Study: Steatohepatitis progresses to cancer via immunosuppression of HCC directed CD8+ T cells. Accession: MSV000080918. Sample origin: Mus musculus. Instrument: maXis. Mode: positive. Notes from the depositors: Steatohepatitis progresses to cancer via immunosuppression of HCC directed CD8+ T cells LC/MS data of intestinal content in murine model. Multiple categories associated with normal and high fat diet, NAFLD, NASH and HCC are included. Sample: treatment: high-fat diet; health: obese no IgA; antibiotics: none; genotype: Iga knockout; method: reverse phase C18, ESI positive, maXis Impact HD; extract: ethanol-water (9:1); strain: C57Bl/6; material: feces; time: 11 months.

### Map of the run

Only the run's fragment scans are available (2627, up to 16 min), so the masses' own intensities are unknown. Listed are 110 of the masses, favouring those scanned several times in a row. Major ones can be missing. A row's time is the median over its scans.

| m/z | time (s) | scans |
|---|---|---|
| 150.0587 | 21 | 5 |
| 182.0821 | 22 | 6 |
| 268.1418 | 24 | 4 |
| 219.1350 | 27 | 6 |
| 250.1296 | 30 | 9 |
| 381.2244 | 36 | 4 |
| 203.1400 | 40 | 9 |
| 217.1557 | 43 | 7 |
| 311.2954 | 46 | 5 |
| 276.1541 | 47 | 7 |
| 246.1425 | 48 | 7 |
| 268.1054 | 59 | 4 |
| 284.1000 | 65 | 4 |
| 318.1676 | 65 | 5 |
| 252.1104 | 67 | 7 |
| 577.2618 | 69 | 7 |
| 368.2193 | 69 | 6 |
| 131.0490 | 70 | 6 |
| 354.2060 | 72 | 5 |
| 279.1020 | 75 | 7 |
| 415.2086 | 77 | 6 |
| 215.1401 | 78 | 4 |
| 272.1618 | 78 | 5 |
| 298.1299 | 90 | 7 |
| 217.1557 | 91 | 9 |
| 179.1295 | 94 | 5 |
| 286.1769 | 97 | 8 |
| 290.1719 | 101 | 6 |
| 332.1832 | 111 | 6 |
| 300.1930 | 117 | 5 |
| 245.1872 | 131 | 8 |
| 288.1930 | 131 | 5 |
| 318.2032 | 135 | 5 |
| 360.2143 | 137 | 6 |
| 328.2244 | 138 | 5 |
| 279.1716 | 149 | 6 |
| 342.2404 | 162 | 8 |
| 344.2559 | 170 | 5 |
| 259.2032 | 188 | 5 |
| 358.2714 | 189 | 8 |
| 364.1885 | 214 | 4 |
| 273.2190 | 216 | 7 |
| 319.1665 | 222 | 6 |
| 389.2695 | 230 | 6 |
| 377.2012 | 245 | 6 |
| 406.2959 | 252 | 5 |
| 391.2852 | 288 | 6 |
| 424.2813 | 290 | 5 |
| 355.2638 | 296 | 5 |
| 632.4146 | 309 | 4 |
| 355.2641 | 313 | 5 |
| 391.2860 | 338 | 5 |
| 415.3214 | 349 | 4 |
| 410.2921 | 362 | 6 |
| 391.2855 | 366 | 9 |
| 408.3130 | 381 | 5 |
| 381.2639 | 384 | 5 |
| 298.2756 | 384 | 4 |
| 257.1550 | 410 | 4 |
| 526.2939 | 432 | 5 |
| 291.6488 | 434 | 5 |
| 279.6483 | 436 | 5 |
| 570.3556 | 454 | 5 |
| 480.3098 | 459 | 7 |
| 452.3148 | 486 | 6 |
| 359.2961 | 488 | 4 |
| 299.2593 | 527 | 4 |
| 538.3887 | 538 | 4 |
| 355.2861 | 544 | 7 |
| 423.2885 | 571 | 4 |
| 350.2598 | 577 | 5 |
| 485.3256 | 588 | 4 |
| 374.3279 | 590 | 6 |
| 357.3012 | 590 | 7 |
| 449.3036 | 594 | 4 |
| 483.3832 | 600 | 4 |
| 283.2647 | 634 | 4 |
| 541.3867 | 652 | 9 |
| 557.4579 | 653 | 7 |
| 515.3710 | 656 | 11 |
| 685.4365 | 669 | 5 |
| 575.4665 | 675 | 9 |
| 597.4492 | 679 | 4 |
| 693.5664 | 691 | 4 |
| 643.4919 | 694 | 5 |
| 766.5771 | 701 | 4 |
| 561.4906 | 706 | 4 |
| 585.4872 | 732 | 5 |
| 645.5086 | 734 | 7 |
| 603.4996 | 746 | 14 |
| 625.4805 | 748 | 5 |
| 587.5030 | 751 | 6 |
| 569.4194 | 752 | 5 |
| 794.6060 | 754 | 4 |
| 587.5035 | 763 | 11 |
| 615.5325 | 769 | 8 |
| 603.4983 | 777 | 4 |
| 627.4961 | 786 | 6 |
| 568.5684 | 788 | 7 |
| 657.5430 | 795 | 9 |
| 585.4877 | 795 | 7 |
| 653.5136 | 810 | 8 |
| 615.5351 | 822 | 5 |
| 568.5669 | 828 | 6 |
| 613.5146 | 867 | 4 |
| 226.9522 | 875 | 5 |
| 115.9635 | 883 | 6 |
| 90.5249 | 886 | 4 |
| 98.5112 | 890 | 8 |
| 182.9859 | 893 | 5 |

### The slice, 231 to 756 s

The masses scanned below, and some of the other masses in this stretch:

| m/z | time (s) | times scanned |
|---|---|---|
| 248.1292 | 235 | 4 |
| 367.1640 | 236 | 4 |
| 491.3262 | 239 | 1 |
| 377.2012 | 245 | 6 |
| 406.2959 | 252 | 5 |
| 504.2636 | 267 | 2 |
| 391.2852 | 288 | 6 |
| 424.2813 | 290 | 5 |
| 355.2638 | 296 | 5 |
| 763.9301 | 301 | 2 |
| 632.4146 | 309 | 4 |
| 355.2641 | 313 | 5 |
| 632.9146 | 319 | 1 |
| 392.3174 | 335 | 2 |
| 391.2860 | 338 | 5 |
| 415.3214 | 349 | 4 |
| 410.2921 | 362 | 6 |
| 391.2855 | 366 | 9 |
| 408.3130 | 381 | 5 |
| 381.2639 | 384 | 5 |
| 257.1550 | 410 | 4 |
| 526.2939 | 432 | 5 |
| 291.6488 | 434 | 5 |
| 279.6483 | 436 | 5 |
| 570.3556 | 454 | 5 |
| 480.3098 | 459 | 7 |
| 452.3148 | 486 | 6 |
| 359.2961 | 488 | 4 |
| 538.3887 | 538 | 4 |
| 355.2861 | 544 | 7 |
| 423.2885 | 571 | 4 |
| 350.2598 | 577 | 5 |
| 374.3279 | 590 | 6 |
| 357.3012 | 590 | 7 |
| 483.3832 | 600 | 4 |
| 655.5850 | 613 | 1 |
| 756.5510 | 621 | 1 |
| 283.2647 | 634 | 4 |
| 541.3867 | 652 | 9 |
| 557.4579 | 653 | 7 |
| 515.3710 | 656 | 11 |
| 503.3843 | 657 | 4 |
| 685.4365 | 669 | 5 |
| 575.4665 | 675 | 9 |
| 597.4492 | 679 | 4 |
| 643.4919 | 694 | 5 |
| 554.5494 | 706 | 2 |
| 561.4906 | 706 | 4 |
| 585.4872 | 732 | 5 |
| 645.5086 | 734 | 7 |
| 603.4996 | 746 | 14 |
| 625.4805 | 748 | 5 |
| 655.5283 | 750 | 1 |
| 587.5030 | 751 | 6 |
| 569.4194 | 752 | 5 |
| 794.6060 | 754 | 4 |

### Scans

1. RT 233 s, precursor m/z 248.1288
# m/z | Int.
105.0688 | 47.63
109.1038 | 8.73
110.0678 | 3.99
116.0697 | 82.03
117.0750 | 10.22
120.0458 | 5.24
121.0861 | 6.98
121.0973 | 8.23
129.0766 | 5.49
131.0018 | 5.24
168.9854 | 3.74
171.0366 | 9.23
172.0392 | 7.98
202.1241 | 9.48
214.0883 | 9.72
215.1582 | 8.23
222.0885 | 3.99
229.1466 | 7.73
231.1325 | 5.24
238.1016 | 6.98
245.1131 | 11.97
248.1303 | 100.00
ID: Not annotated.

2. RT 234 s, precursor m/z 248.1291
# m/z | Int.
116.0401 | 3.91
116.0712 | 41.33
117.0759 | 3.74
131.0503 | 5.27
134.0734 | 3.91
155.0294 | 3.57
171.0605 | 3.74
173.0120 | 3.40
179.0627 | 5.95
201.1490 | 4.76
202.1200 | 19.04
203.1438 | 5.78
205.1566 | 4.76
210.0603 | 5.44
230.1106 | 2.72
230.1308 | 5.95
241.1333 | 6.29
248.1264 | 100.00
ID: Ion C14H18NO3+, likely [M+H]+ of C14H17NO3; structure open.

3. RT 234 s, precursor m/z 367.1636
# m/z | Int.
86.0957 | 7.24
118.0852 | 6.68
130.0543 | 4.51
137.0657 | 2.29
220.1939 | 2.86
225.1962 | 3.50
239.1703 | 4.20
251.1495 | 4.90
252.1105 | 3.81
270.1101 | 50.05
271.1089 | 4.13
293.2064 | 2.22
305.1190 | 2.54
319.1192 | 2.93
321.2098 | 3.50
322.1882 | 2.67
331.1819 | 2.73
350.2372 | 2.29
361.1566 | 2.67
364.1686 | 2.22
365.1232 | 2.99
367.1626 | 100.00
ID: Ion formula probably C19H24N2NaO4+. Confidence 0.59.
Peak formulas, by exact mass: m/z 367.1626 precursor; m/z 270.1101 C14H17NNaO3+; m/z 86.0957 C5H12N+

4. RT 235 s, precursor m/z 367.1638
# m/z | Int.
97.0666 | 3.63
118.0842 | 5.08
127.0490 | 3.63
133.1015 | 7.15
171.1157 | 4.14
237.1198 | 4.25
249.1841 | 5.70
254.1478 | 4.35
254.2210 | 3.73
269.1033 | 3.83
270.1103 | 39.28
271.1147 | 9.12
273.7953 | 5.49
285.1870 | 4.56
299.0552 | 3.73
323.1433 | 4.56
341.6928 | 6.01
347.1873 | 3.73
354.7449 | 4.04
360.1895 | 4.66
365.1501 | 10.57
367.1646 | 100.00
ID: Ion formula probably C19H24N2NaO4+.

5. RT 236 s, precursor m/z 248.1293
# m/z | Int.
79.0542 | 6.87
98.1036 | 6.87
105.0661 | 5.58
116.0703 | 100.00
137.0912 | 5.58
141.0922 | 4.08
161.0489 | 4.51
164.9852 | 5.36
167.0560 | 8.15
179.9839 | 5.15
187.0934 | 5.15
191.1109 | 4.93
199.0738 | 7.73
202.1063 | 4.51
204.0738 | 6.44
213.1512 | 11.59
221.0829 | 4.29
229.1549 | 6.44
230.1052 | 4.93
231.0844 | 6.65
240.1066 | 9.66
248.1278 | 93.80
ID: Ion C14H18NO3+, likely [M+H]+ of C14H17NO3; structure open. Confidence 0.83.
Peak formulas, by exact mass: m/z 248.1278 precursor; m/z 116.0703 C5H10NO2+; m/z 79.0542 C6H7+

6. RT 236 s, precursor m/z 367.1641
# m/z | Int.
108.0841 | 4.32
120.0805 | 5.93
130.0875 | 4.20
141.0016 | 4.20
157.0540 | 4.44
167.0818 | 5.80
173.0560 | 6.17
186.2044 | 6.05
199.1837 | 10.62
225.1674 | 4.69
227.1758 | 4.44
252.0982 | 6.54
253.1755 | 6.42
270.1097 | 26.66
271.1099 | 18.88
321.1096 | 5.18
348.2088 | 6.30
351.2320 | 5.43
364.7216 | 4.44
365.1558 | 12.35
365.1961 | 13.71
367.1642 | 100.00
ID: Ion formula probably C19H24N2NaO4+.

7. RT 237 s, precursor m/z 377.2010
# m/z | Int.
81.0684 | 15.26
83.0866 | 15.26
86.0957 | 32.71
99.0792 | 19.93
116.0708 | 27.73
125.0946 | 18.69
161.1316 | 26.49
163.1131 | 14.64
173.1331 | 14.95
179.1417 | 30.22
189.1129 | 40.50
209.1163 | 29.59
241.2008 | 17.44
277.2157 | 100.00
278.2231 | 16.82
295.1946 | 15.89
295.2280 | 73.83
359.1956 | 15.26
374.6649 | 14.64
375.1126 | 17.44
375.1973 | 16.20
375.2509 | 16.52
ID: Low-mass fragments fit 173.1331 C13H17+, 161.1316 C12H17+, 116.0708 C5H10NO2+, 86.0957 C5H12N+. Commonly read as 86.0957 (leucine or isoleucine immonium), though other structures fit.

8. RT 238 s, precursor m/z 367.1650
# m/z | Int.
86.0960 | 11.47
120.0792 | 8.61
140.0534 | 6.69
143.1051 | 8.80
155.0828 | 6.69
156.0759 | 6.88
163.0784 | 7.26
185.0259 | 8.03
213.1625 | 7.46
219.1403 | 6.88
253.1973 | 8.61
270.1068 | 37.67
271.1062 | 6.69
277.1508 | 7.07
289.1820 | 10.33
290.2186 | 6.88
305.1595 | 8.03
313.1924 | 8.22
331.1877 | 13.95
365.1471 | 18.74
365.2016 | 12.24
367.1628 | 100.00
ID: Ion formula probably C19H24N2NaO4+. This scan alone may not settle the call.

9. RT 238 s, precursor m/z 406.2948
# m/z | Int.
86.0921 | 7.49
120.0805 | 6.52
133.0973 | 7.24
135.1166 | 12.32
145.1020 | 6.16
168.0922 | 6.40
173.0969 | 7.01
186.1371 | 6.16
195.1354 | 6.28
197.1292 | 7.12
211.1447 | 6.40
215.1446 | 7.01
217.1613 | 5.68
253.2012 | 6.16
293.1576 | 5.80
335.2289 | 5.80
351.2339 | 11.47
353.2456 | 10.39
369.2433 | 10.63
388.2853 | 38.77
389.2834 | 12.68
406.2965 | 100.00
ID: Ion formula C24H40NO4+; adduct and structure open. This scan alone may not settle the call.

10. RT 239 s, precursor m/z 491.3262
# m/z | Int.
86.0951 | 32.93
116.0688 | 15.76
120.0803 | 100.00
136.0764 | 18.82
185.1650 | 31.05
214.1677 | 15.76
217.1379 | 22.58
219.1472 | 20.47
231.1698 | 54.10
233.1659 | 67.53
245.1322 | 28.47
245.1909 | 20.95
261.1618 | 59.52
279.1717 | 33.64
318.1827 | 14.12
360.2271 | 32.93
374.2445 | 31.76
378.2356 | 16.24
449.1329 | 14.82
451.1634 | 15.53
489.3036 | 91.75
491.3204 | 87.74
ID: Ion formula probably C26H43N4O5+. This scan alone may not settle the call. Confidence 0.79.
Peak formulas, by exact mass: m/z 491.3204 precursor; m/z 374.2445 C21H32N3O3+; m/z 360.2271 C20H30N3O3+; m/z 279.1717 C15H23N2O3+; m/z 245.1909 C17H25O+; m/z 245.1322 C19H17+; m/z 233.1659 C14H21N2O+; m/z 231.1698 C11H23N2O3+; m/z 185.1650 C10H21N2O+; m/z 136.0764 C8H10NO+; m/z 120.0803 C8H10N+

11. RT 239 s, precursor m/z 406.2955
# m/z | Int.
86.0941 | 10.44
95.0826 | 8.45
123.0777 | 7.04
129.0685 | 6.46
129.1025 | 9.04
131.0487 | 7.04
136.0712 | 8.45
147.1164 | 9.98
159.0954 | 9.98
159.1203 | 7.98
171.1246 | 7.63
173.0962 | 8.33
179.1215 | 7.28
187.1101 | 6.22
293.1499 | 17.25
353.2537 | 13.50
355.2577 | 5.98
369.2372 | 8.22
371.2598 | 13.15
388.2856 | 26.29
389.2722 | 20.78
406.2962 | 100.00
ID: Ion formula probably C24H40NO4+.

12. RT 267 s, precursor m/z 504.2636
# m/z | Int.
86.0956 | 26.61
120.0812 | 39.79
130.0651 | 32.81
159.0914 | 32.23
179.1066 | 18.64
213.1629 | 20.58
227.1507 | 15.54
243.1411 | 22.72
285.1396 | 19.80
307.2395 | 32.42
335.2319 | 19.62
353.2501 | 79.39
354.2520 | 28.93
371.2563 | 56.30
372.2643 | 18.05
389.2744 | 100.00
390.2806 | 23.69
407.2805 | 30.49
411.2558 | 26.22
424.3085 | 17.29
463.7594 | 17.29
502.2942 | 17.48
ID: Ion formula probably C24H42NO8S+.

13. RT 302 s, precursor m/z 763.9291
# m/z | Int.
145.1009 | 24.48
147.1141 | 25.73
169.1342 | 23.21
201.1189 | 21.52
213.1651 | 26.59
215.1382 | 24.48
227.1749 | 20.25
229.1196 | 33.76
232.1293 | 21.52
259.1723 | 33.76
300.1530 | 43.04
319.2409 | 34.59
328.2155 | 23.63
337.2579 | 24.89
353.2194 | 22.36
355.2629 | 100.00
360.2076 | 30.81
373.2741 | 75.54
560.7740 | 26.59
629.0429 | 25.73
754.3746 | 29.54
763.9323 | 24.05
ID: Low-mass fragments fit 169.1342 C9H17N2O+, 145.1009 C11H13+.

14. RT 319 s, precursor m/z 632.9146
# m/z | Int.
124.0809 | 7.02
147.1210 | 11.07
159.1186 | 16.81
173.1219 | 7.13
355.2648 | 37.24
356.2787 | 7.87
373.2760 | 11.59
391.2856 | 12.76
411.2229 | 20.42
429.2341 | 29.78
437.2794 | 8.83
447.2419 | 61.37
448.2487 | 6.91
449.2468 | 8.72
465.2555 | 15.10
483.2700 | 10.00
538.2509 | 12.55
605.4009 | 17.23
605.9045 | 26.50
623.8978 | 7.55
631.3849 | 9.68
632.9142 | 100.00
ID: No annotation.

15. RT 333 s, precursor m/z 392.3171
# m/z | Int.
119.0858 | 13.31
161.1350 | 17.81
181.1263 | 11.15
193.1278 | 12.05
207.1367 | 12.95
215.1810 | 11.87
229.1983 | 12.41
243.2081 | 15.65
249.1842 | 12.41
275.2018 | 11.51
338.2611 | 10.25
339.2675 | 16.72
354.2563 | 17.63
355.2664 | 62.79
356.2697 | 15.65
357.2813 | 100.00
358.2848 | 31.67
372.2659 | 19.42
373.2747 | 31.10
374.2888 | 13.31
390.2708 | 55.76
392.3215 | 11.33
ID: Ion formula probably C24H42NO3+.

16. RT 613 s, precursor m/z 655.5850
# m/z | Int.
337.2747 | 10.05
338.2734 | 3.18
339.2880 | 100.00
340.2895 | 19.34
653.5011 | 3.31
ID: Ion formula C38H80NaO6+; adduct and structure open. This scan alone may not settle the call. Confidence 0.91.

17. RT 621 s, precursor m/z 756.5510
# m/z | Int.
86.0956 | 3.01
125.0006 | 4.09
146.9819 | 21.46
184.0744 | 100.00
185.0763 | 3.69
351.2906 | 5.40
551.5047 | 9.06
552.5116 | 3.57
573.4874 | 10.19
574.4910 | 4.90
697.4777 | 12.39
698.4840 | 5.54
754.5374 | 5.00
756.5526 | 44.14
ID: Ion formula probably C42H79NO8P+.

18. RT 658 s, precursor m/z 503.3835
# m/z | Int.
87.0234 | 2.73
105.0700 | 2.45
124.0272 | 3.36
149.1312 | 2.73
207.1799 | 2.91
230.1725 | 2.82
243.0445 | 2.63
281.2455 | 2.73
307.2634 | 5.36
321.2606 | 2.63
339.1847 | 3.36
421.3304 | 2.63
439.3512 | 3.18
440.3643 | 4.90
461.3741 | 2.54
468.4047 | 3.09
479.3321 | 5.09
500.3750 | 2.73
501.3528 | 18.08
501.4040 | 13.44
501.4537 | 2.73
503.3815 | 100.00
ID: Low-mass fragments fit 105.0700 C8H9+.

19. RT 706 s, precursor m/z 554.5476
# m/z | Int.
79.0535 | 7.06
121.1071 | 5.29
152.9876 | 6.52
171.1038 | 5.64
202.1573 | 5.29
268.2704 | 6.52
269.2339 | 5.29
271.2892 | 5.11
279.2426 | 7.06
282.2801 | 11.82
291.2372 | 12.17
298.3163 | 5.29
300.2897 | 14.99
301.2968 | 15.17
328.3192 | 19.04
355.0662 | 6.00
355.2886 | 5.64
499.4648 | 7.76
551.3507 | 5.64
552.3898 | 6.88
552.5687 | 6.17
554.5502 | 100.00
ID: Low-mass fragments fit 79.0535 C6H7+.

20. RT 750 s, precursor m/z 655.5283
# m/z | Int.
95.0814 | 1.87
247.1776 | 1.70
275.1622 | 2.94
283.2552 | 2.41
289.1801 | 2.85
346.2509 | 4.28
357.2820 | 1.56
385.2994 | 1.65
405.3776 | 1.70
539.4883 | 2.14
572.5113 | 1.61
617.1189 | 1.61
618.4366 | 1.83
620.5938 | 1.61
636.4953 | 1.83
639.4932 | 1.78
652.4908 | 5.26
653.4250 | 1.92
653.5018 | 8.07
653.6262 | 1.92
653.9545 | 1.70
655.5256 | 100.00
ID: Unassigned.

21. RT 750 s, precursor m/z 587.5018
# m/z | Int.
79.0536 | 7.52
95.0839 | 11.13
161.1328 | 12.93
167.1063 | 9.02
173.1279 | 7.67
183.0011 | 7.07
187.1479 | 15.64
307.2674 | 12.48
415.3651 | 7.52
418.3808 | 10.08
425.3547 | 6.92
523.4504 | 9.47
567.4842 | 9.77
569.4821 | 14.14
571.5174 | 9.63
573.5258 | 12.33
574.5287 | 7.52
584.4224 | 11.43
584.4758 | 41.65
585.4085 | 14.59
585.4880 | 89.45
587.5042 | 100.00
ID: Ion formula probably C38H67O4+. This scan alone may not settle the call.

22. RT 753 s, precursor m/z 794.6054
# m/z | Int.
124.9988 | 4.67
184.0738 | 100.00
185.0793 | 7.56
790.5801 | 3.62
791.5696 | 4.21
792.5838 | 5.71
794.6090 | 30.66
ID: Ion formula probably C46H85NO7P+. Confidence 0.63. Class: Glycerophospholipids.
Peak formulas, by exact mass: m/z 794.6090 precursor; m/z 184.0738 C5H15NO4P+

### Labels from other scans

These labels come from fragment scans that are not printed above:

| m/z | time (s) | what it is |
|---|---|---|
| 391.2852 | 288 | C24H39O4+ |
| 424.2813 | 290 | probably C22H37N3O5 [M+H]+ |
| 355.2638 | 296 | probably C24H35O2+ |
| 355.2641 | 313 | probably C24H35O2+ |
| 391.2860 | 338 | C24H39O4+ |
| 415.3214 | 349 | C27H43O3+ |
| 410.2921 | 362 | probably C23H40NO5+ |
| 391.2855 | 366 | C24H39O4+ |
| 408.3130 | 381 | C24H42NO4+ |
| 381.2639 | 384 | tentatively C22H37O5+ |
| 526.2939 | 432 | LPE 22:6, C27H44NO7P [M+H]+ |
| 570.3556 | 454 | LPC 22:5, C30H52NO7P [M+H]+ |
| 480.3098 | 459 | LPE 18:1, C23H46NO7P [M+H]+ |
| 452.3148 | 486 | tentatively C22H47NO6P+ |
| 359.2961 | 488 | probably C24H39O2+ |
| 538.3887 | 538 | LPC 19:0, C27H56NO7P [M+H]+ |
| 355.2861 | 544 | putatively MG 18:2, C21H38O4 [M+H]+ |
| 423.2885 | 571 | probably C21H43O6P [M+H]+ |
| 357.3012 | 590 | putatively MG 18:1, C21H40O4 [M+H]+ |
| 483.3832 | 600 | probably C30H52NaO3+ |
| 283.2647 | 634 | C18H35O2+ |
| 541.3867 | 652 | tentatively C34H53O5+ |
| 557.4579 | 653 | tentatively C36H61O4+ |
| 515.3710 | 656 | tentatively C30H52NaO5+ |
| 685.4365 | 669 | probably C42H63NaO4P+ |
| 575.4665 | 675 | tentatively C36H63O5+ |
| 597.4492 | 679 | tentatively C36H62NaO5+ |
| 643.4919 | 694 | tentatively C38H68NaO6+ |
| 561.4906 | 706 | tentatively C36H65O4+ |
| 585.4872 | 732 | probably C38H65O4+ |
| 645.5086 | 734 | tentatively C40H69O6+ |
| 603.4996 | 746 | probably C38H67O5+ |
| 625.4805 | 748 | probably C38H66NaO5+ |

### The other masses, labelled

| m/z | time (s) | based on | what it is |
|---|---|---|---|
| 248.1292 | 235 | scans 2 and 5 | probably C14H17NO3 [M+H]+ |
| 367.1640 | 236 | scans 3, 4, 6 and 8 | tentatively C19H24N2NaO4+ |
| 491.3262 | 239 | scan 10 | tentatively C26H43N4O5+ |
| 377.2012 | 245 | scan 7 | unassigned |
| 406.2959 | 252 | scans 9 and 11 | probably C24H40NO4+ |
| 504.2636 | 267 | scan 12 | tentatively C24H42NO8S+ |
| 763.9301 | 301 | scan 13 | unassigned |
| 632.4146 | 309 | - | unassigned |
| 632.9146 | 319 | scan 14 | unassigned |
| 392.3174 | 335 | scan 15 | tentatively C24H42NO3+ |
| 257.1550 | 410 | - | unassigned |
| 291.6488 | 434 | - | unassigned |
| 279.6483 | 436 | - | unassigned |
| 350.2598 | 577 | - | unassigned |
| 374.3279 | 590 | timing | probably [M+NH4]+ of the molecule that gives 357.3012 (putatively MG 18:1) |
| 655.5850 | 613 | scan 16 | probably C38H80NaO6+ |
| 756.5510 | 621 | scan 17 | tentatively C42H79NO8P+ |
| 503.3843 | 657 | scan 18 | unassigned |
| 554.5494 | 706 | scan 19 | unassigned |
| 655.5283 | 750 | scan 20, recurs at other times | unassigned (perhaps background, or a peak's tail) |
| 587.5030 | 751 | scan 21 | tentatively C38H67O4+ |
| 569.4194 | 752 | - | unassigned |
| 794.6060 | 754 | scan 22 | tentatively C46H85NO7P+ |

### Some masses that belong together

- At 590 s, 2 masses probably come from one molecule, putatively MG 18:1 (C21H40O4): 357.3012 [M+H]+ and 374.3279 [M+NH4]+.